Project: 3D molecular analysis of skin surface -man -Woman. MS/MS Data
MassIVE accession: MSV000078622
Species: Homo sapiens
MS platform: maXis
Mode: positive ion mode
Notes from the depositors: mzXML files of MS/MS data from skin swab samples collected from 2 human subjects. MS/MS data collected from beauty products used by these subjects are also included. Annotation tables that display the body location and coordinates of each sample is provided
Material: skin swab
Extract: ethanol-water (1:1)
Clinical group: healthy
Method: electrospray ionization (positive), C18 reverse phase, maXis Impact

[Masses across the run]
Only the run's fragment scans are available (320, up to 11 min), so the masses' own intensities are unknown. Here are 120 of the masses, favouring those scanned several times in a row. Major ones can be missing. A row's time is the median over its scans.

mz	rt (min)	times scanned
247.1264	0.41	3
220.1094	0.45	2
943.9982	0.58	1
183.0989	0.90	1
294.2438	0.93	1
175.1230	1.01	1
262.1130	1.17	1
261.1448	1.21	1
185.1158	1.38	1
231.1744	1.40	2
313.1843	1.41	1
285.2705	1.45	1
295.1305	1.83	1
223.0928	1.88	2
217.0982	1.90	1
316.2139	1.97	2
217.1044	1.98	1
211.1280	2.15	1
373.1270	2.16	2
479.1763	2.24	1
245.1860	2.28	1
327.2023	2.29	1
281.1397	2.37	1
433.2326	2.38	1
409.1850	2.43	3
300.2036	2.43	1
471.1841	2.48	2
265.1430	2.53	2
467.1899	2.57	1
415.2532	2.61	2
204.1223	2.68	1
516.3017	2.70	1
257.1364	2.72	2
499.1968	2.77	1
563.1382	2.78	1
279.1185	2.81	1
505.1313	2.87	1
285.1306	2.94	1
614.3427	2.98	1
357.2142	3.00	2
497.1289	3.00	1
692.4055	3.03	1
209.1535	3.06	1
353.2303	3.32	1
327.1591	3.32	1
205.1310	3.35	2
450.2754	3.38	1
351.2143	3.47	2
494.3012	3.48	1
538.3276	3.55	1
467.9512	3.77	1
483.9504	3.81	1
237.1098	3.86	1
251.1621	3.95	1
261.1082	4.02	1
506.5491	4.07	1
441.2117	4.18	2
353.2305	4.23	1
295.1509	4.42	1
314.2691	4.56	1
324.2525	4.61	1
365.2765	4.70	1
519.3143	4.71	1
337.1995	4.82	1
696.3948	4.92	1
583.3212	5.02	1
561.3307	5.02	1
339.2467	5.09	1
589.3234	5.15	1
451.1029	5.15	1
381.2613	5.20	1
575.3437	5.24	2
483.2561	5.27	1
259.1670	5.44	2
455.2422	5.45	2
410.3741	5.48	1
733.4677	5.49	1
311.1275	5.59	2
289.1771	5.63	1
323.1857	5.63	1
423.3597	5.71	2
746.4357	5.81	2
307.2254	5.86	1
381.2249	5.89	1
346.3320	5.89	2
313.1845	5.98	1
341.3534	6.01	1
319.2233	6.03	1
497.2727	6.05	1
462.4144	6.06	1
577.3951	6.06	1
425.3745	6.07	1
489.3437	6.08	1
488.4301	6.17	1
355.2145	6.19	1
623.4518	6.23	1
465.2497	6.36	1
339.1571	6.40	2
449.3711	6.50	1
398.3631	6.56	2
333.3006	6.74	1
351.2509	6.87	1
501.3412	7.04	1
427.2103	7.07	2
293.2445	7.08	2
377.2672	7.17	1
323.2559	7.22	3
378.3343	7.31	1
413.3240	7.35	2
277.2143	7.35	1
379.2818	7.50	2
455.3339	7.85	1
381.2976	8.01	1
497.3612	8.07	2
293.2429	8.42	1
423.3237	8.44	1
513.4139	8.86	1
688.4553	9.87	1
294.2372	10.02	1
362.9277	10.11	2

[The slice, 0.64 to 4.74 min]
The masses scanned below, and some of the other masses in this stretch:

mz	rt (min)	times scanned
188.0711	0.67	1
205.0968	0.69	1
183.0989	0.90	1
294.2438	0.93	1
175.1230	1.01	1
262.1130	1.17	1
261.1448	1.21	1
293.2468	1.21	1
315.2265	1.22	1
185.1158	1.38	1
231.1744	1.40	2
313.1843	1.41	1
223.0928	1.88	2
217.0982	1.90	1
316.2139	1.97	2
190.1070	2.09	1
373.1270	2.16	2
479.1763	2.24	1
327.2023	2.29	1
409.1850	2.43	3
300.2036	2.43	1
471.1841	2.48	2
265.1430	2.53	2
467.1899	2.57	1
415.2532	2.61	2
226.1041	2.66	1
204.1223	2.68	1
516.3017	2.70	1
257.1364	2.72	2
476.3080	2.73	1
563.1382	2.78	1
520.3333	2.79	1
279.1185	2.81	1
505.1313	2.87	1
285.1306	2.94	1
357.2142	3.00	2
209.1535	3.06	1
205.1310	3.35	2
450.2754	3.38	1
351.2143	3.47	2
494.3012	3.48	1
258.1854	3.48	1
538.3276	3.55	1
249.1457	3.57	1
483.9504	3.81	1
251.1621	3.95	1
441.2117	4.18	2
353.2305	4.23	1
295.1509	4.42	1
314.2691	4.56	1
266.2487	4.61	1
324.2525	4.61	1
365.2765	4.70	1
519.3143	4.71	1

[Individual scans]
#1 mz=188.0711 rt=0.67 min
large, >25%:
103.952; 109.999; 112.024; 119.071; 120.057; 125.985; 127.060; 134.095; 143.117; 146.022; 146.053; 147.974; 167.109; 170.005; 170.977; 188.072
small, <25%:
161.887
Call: Ion formula probably C11H10NO2+. This scan alone may not settle the call. Much of the strong signal is not assigned to this ion.

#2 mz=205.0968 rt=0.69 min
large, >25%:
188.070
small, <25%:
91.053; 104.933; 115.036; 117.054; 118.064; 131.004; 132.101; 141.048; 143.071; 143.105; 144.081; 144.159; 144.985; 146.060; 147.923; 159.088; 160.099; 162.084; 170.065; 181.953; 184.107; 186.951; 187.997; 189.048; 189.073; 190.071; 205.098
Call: C11H13N2O2+; most likely C11H12N2O2 as [M+H]+. No structure assigned. Confidence 0.82.
Candidates for C11H12N2O2 [M+H]+, with the chance of each:
2-(1H-indol-3-ylmethylamino)acetic acid, O=C(O)CNCc1c[nH]c2ccccc12 0.31
none of these 0.69
Peak formulas, by exact mass:
205.098 = precursor
188.070 = C11H10NO2+ loss of NH3
146.060 = C9H8NO+ loss of C2H5NO
118.064 = C8H8N+ loss of C3H5NO2

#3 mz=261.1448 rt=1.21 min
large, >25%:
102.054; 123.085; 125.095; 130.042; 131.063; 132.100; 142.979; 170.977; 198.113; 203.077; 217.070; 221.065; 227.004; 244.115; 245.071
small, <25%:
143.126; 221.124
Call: Ion formula probably C11H21N2O5+. This scan alone may not settle the call.

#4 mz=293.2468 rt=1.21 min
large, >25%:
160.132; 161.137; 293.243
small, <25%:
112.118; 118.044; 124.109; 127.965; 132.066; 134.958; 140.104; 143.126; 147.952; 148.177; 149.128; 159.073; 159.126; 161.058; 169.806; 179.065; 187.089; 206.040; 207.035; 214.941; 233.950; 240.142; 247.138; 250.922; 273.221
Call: [M+H]+ of C14H32N2O4; best candidate, uncertain: Edetol, CC(O)CN(CCN(CC(C)O)CC(C)O)CC(C)O. Much of the strong signal is not assigned to this ion.

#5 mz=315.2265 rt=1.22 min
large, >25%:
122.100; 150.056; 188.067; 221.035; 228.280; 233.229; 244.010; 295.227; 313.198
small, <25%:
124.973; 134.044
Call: Elutes with scan 4, and the two masses fit one molecule, C14H32N2O4, as [M+H]+ there and [M+Na]+ here. That would make the ion C14H32N2NaO4+.

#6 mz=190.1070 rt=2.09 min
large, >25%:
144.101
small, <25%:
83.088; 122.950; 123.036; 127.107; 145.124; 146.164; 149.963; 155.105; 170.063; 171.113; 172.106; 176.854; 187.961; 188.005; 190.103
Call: Ion formula probably C8H16NO4+. Much of the strong signal is not assigned to this ion.

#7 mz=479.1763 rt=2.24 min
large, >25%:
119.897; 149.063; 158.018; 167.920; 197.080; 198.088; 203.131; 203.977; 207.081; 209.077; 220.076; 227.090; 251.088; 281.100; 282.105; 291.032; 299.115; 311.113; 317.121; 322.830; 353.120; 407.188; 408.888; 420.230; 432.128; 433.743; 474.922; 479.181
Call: [M+H]+ of C20H30O13; a weak lead is Kelampayoside A, COc1cc(OC2OC(COC3OCC(O)(CO)C3O)C(O)C(O)C2O)cc(OC)c1OC or something close to it. This scan alone may not settle the call. Confidence 0.53.
Candidates for C20H30O13 [M+H]+, with the chance of each:
Kelampayoside A, COc1cc(OC2OC(COC3OCC(O)(CO)C3O)C(O)C(O)C2O)cc(OC)c1OC 0.16
COc1cc(OC2OC(COC3OCC(O)C(O)C3O)C(O)C(O)C2O)cc(OC)c1OC 0.06
none of these 0.78
Peak formulas, by exact mass:
479.181 = precursor
407.188 = C18H31O10+ loss of C2O3
353.120 = C17H21O8+
317.121 = C14H21O8+
311.113 = C15H19O7+
299.115 = C14H19O7+
291.032 = C10H11O10+
281.100 = C14H17O6+
227.090 = C11H15O5+
207.081 = C15H11O+
197.080 = C10H13O4+

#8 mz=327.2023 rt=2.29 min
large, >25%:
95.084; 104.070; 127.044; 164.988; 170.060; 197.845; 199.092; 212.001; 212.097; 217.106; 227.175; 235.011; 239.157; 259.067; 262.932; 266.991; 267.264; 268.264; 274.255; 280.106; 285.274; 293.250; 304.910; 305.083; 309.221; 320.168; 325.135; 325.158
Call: Ion formula probably C14H31O8+. This scan alone may not settle the call. Much of the strong signal is not assigned to this ion.

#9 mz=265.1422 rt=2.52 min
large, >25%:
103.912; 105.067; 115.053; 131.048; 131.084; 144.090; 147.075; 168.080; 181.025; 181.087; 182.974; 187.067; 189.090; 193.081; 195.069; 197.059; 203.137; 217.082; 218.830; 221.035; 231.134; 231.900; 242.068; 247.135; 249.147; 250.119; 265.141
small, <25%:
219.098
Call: Ion formula probably C15H21O4+. This scan alone may not settle the call. Much of the strong signal is not assigned to this ion.

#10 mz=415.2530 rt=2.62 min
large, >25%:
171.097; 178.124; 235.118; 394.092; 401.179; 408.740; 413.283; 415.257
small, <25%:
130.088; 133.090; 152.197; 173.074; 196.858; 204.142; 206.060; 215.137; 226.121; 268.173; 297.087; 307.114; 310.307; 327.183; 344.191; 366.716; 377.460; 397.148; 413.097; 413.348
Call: Ion formula probably C18H39O10+. This scan alone may not settle the call. Much of the strong signal is not assigned to this ion.

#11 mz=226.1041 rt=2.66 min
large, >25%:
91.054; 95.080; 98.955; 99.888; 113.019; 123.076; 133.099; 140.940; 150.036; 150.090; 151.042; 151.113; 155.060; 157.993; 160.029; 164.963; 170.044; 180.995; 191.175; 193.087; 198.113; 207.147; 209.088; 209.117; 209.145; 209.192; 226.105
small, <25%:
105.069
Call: Ion formula probably C9H17NNaO4+. Another ion of the same compound would help confirm this. Much of the strong signal is not assigned to this ion.

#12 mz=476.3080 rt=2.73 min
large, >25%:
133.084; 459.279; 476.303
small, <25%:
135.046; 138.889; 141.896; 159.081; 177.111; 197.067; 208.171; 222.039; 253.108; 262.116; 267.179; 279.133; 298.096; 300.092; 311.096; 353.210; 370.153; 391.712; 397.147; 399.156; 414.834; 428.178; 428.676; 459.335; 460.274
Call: Ion formula probably C20H46NO11+. Another ion of the same compound would help confirm this.

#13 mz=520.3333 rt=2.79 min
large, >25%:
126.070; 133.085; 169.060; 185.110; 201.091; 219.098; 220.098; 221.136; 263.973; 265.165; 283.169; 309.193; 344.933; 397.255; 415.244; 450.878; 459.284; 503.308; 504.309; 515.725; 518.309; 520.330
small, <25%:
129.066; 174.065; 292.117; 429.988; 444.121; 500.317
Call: Ion formula probably C22H50NO12+. Another ion of the same compound would help confirm this.

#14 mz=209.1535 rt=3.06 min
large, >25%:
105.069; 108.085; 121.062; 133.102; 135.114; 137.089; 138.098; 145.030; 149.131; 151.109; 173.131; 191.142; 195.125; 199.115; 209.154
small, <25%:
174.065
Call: Ion formula probably C13H21O2+.

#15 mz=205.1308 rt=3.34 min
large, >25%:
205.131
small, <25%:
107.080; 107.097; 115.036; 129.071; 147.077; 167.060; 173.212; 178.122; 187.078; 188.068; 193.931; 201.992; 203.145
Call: Composition C10H18N2NaO+; not identified further. Another ion of the same compound would help confirm this. Much of the strong signal is not assigned to this ion.

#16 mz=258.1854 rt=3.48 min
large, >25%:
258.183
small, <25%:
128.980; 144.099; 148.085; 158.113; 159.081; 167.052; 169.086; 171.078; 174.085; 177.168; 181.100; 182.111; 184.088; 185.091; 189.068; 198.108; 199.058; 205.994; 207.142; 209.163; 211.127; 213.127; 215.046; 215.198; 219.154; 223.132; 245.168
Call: Ion formula probably C17H24NO+. This scan alone may not settle the call. Much of the strong signal is not assigned to this ion.

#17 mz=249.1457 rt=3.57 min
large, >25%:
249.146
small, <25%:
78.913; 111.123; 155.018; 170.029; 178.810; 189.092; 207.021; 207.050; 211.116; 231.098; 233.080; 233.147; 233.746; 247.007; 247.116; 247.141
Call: Ion formula probably C13H22NaO3+. Another ion of the same compound would help confirm this.

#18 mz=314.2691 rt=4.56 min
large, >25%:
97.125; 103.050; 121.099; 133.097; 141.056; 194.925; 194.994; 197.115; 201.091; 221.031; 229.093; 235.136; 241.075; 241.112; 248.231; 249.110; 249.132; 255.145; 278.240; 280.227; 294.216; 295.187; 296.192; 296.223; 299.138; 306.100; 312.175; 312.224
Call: Ion formula probably C18H36NO3+. This scan alone may not settle the call. Much of the strong signal is not assigned to this ion.

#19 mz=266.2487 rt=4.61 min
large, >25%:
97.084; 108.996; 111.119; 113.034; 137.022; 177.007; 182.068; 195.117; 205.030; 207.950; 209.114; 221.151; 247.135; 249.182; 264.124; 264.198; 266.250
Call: Ion formula probably C17H32NO+. Another ion of the same compound would help confirm this. Much of the strong signal is not assigned to this ion.

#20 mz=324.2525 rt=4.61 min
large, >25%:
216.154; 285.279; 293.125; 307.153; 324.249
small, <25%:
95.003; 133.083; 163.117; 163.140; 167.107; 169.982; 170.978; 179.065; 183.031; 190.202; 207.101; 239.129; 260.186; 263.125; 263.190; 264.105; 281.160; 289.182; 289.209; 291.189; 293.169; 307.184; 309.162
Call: Ion formula probably C17H35NNaO3+. Another ion of the same compound would help confirm this. Much of the strong signal is not assigned to this ion.

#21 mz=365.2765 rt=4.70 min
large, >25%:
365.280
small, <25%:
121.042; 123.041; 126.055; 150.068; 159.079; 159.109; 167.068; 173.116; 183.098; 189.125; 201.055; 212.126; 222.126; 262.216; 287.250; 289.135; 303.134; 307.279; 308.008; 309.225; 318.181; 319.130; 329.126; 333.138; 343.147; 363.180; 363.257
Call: Ion formula probably C19H38N2NaO3+. This scan alone may not settle the call.

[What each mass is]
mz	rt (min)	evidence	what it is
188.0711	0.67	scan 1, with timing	probably [M+H-NH3]+ of the molecule that gives 205.0968 (C11H12N2O2)
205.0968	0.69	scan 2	probably C11H12N2O2 [M+H]+
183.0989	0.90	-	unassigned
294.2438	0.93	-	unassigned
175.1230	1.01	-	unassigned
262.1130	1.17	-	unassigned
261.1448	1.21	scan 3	tentatively C11H21N2O5+
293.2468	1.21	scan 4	tentatively Edetol, C14H32N2O4 [M+H]+ (the spectrum may be mixed), usually a lab contaminant
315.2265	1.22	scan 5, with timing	probably [M+Na]+ of the molecule that gives 293.2468 (tentatively Edetol), usually a lab contaminant
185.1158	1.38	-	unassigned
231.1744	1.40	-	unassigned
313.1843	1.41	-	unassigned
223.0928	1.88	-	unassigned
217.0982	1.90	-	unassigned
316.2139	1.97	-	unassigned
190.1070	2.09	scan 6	tentatively C8H16NO4+ (the spectrum may be mixed)
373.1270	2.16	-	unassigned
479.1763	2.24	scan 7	tentatively Kelampayoside A or an isomer, C20H30O13 [M+H]+
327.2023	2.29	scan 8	tentatively C14H31O8+ (the spectrum may be mixed)
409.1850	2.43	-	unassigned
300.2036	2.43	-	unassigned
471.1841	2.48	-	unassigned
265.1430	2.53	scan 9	tentatively C15H21O4+ (the spectrum may be mixed)
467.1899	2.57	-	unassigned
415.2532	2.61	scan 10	tentatively C18H39O10+ (the spectrum may be mixed)
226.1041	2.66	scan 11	tentatively C9H17NNaO4+ (the spectrum may be mixed)
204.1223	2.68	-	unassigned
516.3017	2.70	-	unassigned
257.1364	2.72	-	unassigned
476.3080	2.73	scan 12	tentatively C20H46NO11+
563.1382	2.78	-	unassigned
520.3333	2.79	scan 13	tentatively C22H50NO12+
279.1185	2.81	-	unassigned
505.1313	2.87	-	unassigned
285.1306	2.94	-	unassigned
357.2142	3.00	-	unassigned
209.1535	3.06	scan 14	tentatively C13H21O2+
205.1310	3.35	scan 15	probably C10H18N2NaO+ (the spectrum may be mixed)
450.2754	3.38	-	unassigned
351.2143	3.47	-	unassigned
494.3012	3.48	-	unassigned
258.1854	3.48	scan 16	tentatively C17H24NO+ (the spectrum may be mixed)
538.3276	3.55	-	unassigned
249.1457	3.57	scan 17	tentatively C13H22NaO3+
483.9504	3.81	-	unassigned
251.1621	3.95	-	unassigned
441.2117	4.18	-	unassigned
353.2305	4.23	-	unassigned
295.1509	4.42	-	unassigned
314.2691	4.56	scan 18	tentatively C18H36NO3+ (the spectrum may be mixed)
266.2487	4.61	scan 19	tentatively C17H32NO+ (the spectrum may be mixed)
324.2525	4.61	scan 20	tentatively C17H35NNaO3+ (the spectrum may be mixed)
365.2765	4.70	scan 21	tentatively C19H38N2NaO3+
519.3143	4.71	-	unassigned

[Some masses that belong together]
- At 0.69 min, 2 masses probably come from one molecule, C11H12N2O2: 205.0968 [M+H]+ and 188.0711 [M+H-NH3]+.
- At 1.21 min, 2 masses probably come from one molecule, tentatively Edetol (C14H32N2O4), usually a lab contaminant: 293.2468 [M+H]+ and 315.2265 [M+Na]+.